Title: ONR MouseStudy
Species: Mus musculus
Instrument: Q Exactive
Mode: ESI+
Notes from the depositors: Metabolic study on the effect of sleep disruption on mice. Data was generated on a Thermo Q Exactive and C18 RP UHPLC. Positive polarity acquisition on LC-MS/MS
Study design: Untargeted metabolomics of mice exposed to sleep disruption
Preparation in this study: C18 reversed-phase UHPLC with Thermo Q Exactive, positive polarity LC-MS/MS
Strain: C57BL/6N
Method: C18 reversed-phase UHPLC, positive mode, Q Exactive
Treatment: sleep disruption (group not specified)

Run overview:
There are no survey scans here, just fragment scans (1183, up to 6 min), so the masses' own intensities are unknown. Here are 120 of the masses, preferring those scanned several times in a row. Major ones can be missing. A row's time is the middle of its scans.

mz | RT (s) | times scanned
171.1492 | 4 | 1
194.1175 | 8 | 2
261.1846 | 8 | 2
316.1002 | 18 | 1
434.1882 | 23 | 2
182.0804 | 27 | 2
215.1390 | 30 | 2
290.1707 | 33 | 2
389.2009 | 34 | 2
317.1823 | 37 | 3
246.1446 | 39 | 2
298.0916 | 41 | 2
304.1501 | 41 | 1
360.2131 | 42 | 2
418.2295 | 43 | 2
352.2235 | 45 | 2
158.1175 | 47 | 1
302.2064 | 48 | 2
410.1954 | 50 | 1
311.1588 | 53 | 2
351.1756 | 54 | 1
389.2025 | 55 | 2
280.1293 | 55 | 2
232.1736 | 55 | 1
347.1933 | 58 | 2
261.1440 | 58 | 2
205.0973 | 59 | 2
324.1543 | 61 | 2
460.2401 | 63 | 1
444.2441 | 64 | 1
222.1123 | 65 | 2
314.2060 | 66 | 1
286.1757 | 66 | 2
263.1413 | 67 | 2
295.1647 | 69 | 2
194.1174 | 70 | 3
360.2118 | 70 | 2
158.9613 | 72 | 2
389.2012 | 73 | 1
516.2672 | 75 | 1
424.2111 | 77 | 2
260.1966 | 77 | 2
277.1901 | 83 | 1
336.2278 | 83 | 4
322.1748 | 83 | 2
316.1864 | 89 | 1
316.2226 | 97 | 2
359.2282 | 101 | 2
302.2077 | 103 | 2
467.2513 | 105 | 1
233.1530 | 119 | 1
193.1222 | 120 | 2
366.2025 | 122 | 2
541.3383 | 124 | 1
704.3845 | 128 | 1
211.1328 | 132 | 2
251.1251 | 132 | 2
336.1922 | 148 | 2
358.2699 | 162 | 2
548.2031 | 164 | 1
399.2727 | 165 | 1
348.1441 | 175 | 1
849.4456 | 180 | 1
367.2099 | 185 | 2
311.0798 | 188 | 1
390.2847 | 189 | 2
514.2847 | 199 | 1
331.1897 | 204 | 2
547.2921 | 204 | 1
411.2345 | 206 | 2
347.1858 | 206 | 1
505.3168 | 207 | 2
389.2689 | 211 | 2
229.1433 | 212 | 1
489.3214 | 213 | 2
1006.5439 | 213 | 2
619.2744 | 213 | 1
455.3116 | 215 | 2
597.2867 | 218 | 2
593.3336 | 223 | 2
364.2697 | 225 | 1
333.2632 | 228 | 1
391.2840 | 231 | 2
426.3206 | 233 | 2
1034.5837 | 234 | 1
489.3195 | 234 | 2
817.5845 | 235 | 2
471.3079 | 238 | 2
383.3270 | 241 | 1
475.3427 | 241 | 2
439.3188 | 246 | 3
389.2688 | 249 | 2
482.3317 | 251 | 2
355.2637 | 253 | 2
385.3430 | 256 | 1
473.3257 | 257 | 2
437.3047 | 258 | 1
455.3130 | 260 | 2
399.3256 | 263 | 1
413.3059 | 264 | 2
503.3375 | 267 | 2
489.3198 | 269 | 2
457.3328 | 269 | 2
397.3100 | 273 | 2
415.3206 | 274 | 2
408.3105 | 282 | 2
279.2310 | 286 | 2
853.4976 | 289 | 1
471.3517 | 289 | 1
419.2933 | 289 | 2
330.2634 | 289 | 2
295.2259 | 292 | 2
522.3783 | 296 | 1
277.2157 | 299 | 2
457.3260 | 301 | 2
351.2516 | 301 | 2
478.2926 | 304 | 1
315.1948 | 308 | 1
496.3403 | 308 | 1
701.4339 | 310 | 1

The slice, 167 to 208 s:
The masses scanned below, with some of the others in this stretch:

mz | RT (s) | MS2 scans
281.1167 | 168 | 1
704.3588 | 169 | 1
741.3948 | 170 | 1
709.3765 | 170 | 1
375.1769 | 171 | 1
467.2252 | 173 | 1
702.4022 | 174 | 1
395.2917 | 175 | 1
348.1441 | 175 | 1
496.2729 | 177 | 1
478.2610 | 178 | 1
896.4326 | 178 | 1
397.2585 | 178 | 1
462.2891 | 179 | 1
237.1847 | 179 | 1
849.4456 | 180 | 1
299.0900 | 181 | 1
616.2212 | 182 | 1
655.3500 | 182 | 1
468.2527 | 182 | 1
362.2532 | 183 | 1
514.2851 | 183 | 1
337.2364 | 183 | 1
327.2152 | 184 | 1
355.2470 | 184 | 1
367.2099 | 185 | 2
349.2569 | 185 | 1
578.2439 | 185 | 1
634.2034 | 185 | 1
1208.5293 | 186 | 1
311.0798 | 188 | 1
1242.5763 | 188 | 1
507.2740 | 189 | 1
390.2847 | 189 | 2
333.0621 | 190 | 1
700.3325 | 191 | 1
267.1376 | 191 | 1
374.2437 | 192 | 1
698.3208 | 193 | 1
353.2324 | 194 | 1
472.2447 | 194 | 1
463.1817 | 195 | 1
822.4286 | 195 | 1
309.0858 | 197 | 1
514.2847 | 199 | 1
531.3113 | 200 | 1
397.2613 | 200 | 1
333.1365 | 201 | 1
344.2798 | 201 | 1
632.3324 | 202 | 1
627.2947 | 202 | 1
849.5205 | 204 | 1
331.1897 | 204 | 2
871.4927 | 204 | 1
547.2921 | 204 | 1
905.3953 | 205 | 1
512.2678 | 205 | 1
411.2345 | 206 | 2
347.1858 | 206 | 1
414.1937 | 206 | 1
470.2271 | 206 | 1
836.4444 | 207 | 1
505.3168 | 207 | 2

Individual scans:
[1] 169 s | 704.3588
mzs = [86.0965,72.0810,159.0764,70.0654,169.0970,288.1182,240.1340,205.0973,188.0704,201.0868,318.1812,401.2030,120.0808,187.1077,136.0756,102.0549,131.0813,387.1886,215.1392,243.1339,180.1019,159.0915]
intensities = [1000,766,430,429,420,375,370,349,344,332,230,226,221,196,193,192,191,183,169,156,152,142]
Likely formula C33H49N7O10 ([M+H]+, ion C33H50N7O10+). Confidence 0.80.
Assigned peaks: 70.0654 C4H8N+ | 72.0810 C4H10N+ | 86.0965 C5H12N+ | 102.0549 C4H8NO2+ | 120.0808 C8H10N+ | 131.0813 C5H11N2O2+ | 136.0756 C8H10NO+ | 159.0764 C6H11N2O3+ | 159.0915 C10H11N2+ | 169.0970 C8H13N2O2+ | 180.1019 C10H14NO2+ | 187.1077 C8H15N2O3+ | 188.0704 C11H10NO2+ | 201.0868 C8H13N2O4+ | 205.0973 C11H13N2O2+ | 215.1392 C10H19N2O3+ | 240.1340 C11H18N3O3+ | 288.1182 C11H18N3O6+ | 318.1812 C17H24N3O3+ | 387.1886 C16H27N4O7+ | 401.2030 C17H29N4O7+

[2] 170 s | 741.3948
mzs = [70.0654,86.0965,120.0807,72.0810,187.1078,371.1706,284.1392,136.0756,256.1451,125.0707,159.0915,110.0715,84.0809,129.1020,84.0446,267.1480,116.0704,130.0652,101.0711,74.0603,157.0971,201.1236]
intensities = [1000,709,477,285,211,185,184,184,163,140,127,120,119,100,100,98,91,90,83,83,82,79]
Likely formula C36H52N8O9 ([M+H]+, ion C36H53N8O9+). A better scan would help confirm this. Confidence 0.71.
Assigned peaks: 70.0654 C4H8N+ | 72.0810 C4H10N+ | 74.0603 C3H8NO+ | 84.0446 C4H6NO+ | 84.0809 C5H10N+ | 86.0965 C5H12N+ | 101.0711 C4H9N2O+ | 110.0715 C5H8N3+ | 116.0704 C5H10NO2+ | 120.0807 C8H10N+ | 125.0707 C6H9N2O+ | 129.1020 C6H13N2O+ | 130.0652 C9H8N+ | 136.0756 C8H10NO+ | 157.0971 C7H13N2O2+ | 159.0915 C10H11N2+ | 187.1078 C8H15N2O3+ | 201.1236 C9H17N2O3+ | 256.1451 C15H18N3O+ | 284.1392 C16H18N3O2+

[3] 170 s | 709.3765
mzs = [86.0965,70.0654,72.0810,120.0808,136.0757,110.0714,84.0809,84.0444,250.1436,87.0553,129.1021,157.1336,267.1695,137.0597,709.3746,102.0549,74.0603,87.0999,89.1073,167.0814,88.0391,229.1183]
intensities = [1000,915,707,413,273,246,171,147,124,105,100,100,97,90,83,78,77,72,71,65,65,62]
Small ions: 120.0808 C8H10N+, 102.0549 C4H8NO2+, 89.1073 C4H13N2+, 88.0391 C3H6NO2+, 87.0553 C3H7N2O+, 86.0965 C5H12N+, 84.0809 C5H10N+, 84.0444 C4H6NO+, 74.0603 C3H8NO+, 72.0810 C4H10N+, 70.0654 C4H8N+.

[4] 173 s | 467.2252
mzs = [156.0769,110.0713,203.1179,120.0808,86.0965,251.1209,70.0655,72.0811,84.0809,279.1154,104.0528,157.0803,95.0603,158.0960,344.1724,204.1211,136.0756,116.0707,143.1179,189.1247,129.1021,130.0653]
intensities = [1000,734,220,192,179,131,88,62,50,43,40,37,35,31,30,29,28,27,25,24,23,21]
Small ions: 120.0808 C8H10N+, 86.0965 C5H12N+, 72.0811 C4H10N+, 70.0655 C4H8N+.

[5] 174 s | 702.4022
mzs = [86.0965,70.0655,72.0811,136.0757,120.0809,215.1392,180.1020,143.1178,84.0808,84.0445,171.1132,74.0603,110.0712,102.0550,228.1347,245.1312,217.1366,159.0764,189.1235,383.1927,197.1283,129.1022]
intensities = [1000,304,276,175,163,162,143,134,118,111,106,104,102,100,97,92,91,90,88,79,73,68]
Small ions: 159.0764 C6H11N2O3+, 120.0809 C8H10N+, 102.0550 C4H8NO2+, 86.0965 C5H12N+, 84.0808 C5H10N+, 84.0445 C4H6NO+, 74.0603 C3H8NO+, 72.0811 C4H10N+, 70.0655 C4H8N+.

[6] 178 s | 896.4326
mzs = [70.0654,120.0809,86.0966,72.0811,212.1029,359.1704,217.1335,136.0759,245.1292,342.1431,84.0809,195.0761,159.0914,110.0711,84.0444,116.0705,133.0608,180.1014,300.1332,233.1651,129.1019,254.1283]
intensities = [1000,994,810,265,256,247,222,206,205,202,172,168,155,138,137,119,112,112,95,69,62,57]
Ion formula probably C42H59N10O12+. What was isolated is the M+1 isotope of that ion. Confidence 0.56.

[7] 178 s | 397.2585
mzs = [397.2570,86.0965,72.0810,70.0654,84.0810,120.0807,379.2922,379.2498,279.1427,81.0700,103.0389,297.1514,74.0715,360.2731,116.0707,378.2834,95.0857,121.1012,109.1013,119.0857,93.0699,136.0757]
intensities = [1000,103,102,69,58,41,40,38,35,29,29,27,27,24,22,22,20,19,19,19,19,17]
Neutral losses: H2O to 379.2498. Small ions: 121.1012 C9H13+, 120.0807 C8H10N+, 119.0857 C9H11+, 116.0707 C5H10NO2+, 109.1013 C8H13+, 103.0389 C4H7O3+, 95.0857 C7H11+, 93.0699 C7H9+, 86.0965 C5H12N+, 84.0810 C5H10N+, 81.0700 C6H9+, 74.0715 C2H8N3+, 72.0810 C4H10N+, 70.0654 C4H8N+.

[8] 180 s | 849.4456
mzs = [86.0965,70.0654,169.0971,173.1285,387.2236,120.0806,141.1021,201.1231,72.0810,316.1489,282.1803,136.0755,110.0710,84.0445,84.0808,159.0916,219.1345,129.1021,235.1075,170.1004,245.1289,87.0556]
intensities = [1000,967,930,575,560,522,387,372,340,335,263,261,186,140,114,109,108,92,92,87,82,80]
Small ions: 159.0916 C10H11N2+, 120.0806 C8H10N+, 110.0710 C5H8N3+, 87.0556 C3H7N2O+, 86.0965 C5H12N+, 84.0808 C5H10N+, 84.0445 C4H6NO+, 72.0810 C4H10N+, 70.0654 C4H8N+.

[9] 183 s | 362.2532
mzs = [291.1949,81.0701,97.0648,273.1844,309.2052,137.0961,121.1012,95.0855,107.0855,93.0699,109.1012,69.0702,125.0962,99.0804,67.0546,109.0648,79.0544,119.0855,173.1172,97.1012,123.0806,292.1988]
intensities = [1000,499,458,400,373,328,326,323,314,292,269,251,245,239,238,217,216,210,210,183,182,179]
Likely formula C18H32O6 ([M+NH4]+, ion C18H36NO6+). Confidence 0.96.
Assigned peaks: 67.0546 C5H7+ | 69.0702 C5H9+ | 79.0544 C6H7+ | 81.0701 C6H9+ | 93.0699 C7H9+ | 95.0855 C7H11+ | 97.0648 C6H9O+ | 97.1012 C7H13+ | 99.0804 C6H11O+ | 107.0855 C8H11+ | 109.0648 C7H9O+ | 109.1012 C8H13+ | 119.0855 C9H11+ | 121.1012 C9H13+ | 123.0806 C8H11O+ | 125.0962 C8H13O+ | 137.0961 C9H13O+ | 173.1172 C9H17O3+ | 273.1844 C18H25O2+ | 291.1949 C18H27O3+ | 309.2052 C18H29O4+ (2 H2O + NH3 lost)
Ranked candidates for C18H32O6 [M+NH4]+: delta10-13-PhytoF, CCC1OC(C(O)C=CC(O)CCCCCCCC(=O)O)CC1O (6%) | delta14-10-PhytoF, CCC(O)C=CC1OC(C(O)CCCCCCCC(=O)O)CC1O (6%) | delta14-9-PhytoF, CCC(O)C=CC(O)C1CC(O)C(CCCCCCCC(=O)O)O1 (5%) | FA 18:2+4O, CCC(O)C1CC(O)C(C=CC(O)CCCCCCCC(=O)O)O1 (4%) | none of these (79%)

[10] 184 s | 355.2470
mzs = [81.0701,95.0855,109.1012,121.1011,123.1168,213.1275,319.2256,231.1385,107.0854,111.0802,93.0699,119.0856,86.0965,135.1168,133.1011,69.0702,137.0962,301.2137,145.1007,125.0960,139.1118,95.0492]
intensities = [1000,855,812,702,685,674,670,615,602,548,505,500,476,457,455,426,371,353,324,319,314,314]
Neutral losses: 2 H2O to 319.2256. Small ions: 145.1007 C11H13+, 135.1168 C10H15+, 133.1011 C10H13+, 123.1168 C9H15+, 121.1011 C9H13+, 119.0856 C9H11+, 109.1012 C8H13+, 107.0854 C8H11+, 95.0855 C7H11+, 93.0699 C7H9+, 86.0965 C5H12N+, 81.0701 C6H9+, 69.0702 C5H9+.

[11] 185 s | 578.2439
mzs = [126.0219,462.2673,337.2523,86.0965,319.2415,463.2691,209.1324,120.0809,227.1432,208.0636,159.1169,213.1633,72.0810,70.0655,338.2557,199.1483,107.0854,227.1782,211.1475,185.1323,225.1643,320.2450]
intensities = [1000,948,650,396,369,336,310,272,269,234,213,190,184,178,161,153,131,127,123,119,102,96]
[M+H-H2O]+ of C26H45NO10S2; a weak lead is 3-Sulfocholyltaurine, CC(CCC(=O)NCCS(=O)(=O)O)C1CCC2C3C(O)CC4CC(OS(=O)(=O)O)CCC4(C)C3CC(O)C12C or something close to it. Confidence 0.52.
Assigned peaks: 70.0655 C4H8N+ | 72.0810 C4H10N+ | 86.0965 C5H12N+ | 107.0854 C8H11+ | 120.0809 C8H10N+ | 126.0219 C2H8NO3S+ | 159.1169 C12H15+ | 185.1323 C14H17+ | 199.1483 C15H19+ | 208.0636 C7H14NO4S+ | 209.1324 C16H17+ | 211.1475 C16H19+ | 213.1633 C16H21+ | 225.1643 C17H21+ | 227.1432 C16H19O+ | 227.1782 C17H23+ | 319.2415 C24H31+ | 337.2523 C24H33O+ | 462.2673 C22H40NO9+
Ranked candidates: 3-Sulfocholyltaurine, CC(CCC(=O)NCCS(=O)(=O)O)C1CCC2C3C(O)CC4CC(OS(=O)(=O)O)CCC4(C)C3CC(O)C12C as [M+H-H2O]+ (20%) | CC(CCC(=O)NCCS(=O)(=O)O)C1CCC2C3C(OS(=O)(=O)O)CC4CC(O)CCC4(C)C3CC(O)C12C as [M+H-H2O]+ (7%) | CC(CCC(=O)NCCS(=O)(=O)O)C1CCC2C3C(O)C=C4CC(OS(=O)(=O)O)CCC4(C)C3CCC12C as [M+H]+ (6%) | none of these (67%)

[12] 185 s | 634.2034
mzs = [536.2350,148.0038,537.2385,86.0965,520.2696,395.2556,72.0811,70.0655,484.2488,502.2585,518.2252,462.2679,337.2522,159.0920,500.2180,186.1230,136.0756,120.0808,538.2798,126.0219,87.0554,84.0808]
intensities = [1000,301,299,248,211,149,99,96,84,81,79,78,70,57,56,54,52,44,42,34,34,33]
Small ions: 86.0965 C5H12N+, 72.0811 C4H10N+, 70.0655 C4H8N+.

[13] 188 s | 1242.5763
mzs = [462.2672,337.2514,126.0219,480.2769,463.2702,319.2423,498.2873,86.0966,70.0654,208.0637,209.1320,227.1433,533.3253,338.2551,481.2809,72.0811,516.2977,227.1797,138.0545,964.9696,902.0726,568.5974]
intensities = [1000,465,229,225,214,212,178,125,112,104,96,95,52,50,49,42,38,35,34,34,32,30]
Small ions: 86.0966 C5H12N+, 70.0654 C4H8N+.

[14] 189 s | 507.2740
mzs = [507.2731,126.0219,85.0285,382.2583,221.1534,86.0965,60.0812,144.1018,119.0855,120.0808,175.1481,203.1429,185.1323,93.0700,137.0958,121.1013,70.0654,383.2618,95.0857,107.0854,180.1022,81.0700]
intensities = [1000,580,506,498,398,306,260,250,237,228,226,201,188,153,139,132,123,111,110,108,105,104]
Likely formula C23H42N2O8S ([M+H]+, ion C23H43N2O8S+). Confidence 0.76.
Assigned peaks: 60.0812 C3H10N+ | 70.0654 C4H8N+ | 81.0700 C6H9+ | 85.0285 C4H5O2+ | 86.0965 C5H12N+ | 93.0700 C7H9+ | 95.0857 C7H11+ | 107.0854 C8H11+ | 119.0855 C9H11+ | 120.0808 C8H10N+ | 121.1013 C9H13+ | 126.0219 C2H8NO3S+ | 137.0958 C9H13O+ | 144.1018 C7H14NO2+ | 175.1481 C13H19+ | 180.1022 C10H14NO2+ | 185.1323 C14H17+ | 203.1429 C14H19O+ | 221.1534 C14H21O2+ | 382.2583 C21H36NO5+ | 507.2731 precursor
Ranked candidates for C23H42N2O8S [M+H]+: C[N+](C)(C)CC(CC(=O)[O-])OC(=O)CCCCCCCC=CCCCC(=O)NCCS(=O)(=O)O (in silico) (11%) | none of these (89%)

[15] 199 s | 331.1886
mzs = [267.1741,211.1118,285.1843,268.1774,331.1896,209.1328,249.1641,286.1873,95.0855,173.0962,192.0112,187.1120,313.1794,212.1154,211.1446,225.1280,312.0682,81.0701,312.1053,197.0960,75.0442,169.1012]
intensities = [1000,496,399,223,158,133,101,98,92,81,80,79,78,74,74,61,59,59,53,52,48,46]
[M+H]+ of C20H26O4; a weak lead is 15-Hydroxy-7-oxodehydroabietic acid, CC(C)(O)c1ccc2c(c1)C(=O)CC1C(C)(C(=O)O)CCCC21C or something close to it. Confidence 0.66. Class: Prenol lipids.
Assigned peaks: 75.0442 C3H7O2+ | 81.0701 C6H9+ | 95.0855 C7H11+ | 169.1012 C13H13+ | 173.0962 C12H13O+ | 187.1120 C13H15O+ | 197.0960 C14H13O+ | 209.1328 C16H17+ | 211.1118 C15H15O+ | 225.1280 C16H17O+ | 249.1641 C19H21+ | 267.1741 C19H23O+ (CH2O2 + H2O lost) | 285.1843 C19H25O2+ (CH2O2 lost) | 313.1794 C20H25O3+ (H2O lost) | 331.1896 precursor
Ranked candidates for C20H26O4 [M+H]+: 15-Hydroxy-7-oxodehydroabietic acid, CC(C)(O)c1ccc2c(c1)C(=O)CC1C(C)(C(=O)O)CCCC21C (24%) | C=C(CO)c1ccc2c(c1)C(O)CC1C(C)(C(=O)O)CCCC21C (12%) | none of these (64%)

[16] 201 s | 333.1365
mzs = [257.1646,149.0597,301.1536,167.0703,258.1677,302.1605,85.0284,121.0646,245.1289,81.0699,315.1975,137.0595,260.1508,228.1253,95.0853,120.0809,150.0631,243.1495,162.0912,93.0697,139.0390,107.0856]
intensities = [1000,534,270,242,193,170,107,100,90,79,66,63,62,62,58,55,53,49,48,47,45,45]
Small ions: 120.0809 C8H10N+, 95.0853 C7H11+, 85.0284 C4H5O2+, 81.0699 C6H9+. Ranked ion formulas (unconfirmed): C18H22ClN2O2+, score 0.35; C17H22N2O3P+, score 0.20.

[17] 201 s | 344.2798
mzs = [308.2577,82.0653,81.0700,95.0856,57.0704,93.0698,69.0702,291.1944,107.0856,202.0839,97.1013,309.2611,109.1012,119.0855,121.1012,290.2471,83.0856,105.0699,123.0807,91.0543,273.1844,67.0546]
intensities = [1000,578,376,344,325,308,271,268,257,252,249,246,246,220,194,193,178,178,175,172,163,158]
Ion formula probably C19H38NO4+. Confidence 0.74.
Assigned peaks: 57.0704 C4H9+ | 67.0546 C5H7+ | 69.0702 C5H9+ | 81.0700 C6H9+ | 82.0653 C5H8N+ | 83.0856 C6H11+ | 91.0543 C7H7+ | 93.0698 C7H9+ | 95.0856 C7H11+ | 97.1013 C7H13+ | 105.0699 C8H9+ | 107.0856 C8H11+ | 109.1012 C8H13+ | 119.0855 C9H11+ | 121.1012 C9H13+ | 123.0807 C8H11O+ | 290.2471 C19H32NO+ (3 H2O lost) | 308.2577 C19H34NO2+ (2 H2O lost)

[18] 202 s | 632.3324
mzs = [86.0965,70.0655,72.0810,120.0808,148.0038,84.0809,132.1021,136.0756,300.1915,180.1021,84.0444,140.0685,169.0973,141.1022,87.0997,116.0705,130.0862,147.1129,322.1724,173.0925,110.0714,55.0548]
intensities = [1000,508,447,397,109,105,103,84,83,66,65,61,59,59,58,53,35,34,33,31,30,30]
Small ions: 120.0808 C8H10N+, 116.0705 C5H10NO2+, 86.0965 C5H12N+, 84.0809 C5H10N+, 84.0444 C4H6NO+, 72.0810 C4H10N+, 70.0655 C4H8N+.

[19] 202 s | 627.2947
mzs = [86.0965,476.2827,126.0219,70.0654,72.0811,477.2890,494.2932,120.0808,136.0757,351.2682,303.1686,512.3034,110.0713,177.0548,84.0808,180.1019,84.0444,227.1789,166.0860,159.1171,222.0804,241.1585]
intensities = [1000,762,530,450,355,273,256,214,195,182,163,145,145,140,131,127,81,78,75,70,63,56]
Small ions: 159.1171 C12H15+, 120.0808 C8H10N+, 86.0965 C5H12N+, 84.0808 C5H10N+, 84.0444 C4H6NO+, 72.0811 C4H10N+, 70.0654 C4H8N+.

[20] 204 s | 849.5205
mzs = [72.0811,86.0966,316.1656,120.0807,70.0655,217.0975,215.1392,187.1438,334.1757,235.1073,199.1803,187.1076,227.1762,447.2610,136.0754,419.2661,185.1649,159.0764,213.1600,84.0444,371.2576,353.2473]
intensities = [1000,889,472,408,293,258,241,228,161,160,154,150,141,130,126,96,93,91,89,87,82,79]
Small ions: 159.0764 C6H11N2O3+, 120.0807 C8H10N+, 86.0966 C5H12N+, 84.0444 C4H6NO+, 72.0811 C4H10N+, 70.0655 C4H8N+.

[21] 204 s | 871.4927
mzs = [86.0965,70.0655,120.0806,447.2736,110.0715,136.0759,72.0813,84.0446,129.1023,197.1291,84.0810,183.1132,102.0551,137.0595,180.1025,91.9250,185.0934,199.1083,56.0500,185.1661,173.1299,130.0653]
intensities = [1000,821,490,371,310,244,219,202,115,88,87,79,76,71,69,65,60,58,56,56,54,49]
Small ions: 120.0806 C8H10N+, 102.0551 C4H8NO2+, 86.0965 C5H12N+, 84.0810 C5H10N+, 84.0446 C4H6NO+, 72.0813 C4H10N+, 70.0655 C4H8N+, 56.0500 C3H6N+.

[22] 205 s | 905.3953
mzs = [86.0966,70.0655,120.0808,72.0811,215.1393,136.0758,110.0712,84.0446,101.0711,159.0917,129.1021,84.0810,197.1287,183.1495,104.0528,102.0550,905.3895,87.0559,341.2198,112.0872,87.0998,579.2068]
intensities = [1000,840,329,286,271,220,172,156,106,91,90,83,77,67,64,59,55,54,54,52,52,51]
Small ions: 159.0917 C10H11N2+, 120.0808 C8H10N+, 102.0550 C4H8NO2+, 101.0711 C4H9N2O+, 87.0559 C3H7N2O+, 86.0966 C5H12N+, 84.0810 C5H10N+, 84.0446 C4H6NO+, 72.0811 C4H10N+, 70.0655 C4H8N+.

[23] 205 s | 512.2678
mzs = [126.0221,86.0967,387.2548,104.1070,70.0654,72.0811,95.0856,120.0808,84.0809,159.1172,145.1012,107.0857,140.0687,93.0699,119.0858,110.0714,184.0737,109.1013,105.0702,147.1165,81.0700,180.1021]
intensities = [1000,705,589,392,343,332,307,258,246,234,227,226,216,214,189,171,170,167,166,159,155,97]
Likely formula C26H41NO7S ([M+H]+, ion C26H42NO7S+). Confidence 0.84. Class: Steroids and steroid derivatives.
Assigned peaks: 70.0654 C4H8N+ | 72.0811 C4H10N+ | 81.0700 C6H9+ | 84.0809 C5H10N+ | 86.0967 C5H12N+ | 93.0699 C7H9+ | 95.0856 C7H11+ | 104.1070 C5H14NO+ | 105.0702 C8H9+ | 107.0857 C8H11+ | 109.1013 C8H13+ | 119.0858 C9H11+ | 120.0808 C8H10N+ | 126.0221 C2H8NO3S+ | 145.1012 C11H13+ | 147.1165 C11H15+ | 159.1172 C12H15+ | 180.1021 C10H14NO2+

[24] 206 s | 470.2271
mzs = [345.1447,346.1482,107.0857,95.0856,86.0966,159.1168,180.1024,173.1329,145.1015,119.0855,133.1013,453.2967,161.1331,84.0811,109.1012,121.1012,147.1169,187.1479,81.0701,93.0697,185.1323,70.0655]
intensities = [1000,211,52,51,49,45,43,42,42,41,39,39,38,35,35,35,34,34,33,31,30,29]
Small ions: 107.0857 C8H11+, 95.0856 C7H11+.

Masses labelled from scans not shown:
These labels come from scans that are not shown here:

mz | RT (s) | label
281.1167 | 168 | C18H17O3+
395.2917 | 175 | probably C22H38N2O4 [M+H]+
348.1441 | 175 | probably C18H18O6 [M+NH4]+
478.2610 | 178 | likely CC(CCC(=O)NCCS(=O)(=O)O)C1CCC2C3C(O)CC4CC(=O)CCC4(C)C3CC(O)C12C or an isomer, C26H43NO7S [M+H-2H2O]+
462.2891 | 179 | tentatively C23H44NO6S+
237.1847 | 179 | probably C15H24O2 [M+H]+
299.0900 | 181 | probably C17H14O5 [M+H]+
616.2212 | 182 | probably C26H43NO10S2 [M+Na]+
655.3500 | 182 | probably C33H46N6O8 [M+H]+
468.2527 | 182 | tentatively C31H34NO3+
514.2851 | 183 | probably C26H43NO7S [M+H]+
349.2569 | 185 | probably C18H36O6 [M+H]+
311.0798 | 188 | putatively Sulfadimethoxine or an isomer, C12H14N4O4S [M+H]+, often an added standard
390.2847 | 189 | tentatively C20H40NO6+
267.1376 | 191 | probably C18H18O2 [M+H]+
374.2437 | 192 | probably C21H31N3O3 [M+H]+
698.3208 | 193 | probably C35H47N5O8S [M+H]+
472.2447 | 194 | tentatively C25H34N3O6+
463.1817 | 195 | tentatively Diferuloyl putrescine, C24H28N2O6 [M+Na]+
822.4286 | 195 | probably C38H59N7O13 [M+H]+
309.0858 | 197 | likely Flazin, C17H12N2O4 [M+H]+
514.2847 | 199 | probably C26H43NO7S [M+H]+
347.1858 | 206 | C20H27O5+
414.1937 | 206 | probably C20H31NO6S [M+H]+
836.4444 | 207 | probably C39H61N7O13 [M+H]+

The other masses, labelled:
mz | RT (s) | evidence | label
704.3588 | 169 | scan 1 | probably C33H49N7O10 [M+H]+
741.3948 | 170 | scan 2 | probably C36H52N8O9 [M+H]+
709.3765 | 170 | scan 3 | no label
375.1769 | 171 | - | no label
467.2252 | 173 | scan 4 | no label
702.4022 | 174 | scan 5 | no label
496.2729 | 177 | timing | probably [M+H-H2O]+ of the molecule that gives 478.2610 (C26H43NO7S)
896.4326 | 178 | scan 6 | perhaps an isotope peak of C42H59N10O12+
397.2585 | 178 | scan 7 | no label
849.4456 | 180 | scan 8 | no label
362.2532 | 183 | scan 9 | probably C18H32O6 [M+NH4]+
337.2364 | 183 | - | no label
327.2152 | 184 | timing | probably [M+H-H2O]+ of the molecule that gives 362.2532 (C18H32O6)
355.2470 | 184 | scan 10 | no label
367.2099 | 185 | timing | probably [M+Na]+ of the molecule that gives 362.2532 (C18H32O6)
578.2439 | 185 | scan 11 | tentatively 3-Sulfocholyltaurine or an isomer, C26H45NO10S2 [M+H-H2O]+
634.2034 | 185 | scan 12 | no label
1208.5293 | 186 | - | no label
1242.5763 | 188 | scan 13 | no label
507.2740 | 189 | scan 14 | probably C23H42N2O8S [M+H]+
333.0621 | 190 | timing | probably [M+Na]+ of the molecule that gives 311.0798 (putatively Sulfadimethoxine or an isomer), often an added standard
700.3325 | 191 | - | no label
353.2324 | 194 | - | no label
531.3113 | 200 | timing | probably [M+NH4]+ of the molecule that gives 514.2847 (C26H43NO7S)
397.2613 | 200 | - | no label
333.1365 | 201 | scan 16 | no label
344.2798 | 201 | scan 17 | tentatively C19H38NO4+
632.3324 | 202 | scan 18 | no label
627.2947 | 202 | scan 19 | no label
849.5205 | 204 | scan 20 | no label
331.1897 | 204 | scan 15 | tentatively 15-Hydroxy-7-oxodehydroabietic acid or an isomer, C20H26O4 [M+H]+
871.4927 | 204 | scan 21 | no label
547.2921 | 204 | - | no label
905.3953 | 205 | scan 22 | no label
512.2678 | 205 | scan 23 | probably C26H41NO7S [M+H]+
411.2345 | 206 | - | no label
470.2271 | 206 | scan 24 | no label
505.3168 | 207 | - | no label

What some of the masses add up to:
- At 178 s, 2 masses probably come from one molecule, likely CC(CCC(=O)NCCS(=O)(=O)O)C1CCC2C3C(O)CC4CC(=O)CCC4(C)C3CC(O)C12C or an isomer (C26H43NO7S): 478.2610 [M+H-2H2O]+ and 496.2729 [M+H-H2O]+.
- At 183 s, 3 masses probably come from one molecule, C18H32O6: 362.2532 [M+NH4]+, 367.2099 [M+Na]+ and 327.2152 [M+H-H2O]+.
- At 188 s, 2 masses probably come from one molecule, putatively Sulfadimethoxine or an isomer (C12H14N4O4S), often an added standard: 311.0798 [M+H]+ and 333.0621 [M+Na]+.
- At 199 s, 2 masses probably come from one molecule, C26H43NO7S: 514.2847 [M+H]+ and 531.3113 [M+NH4]+.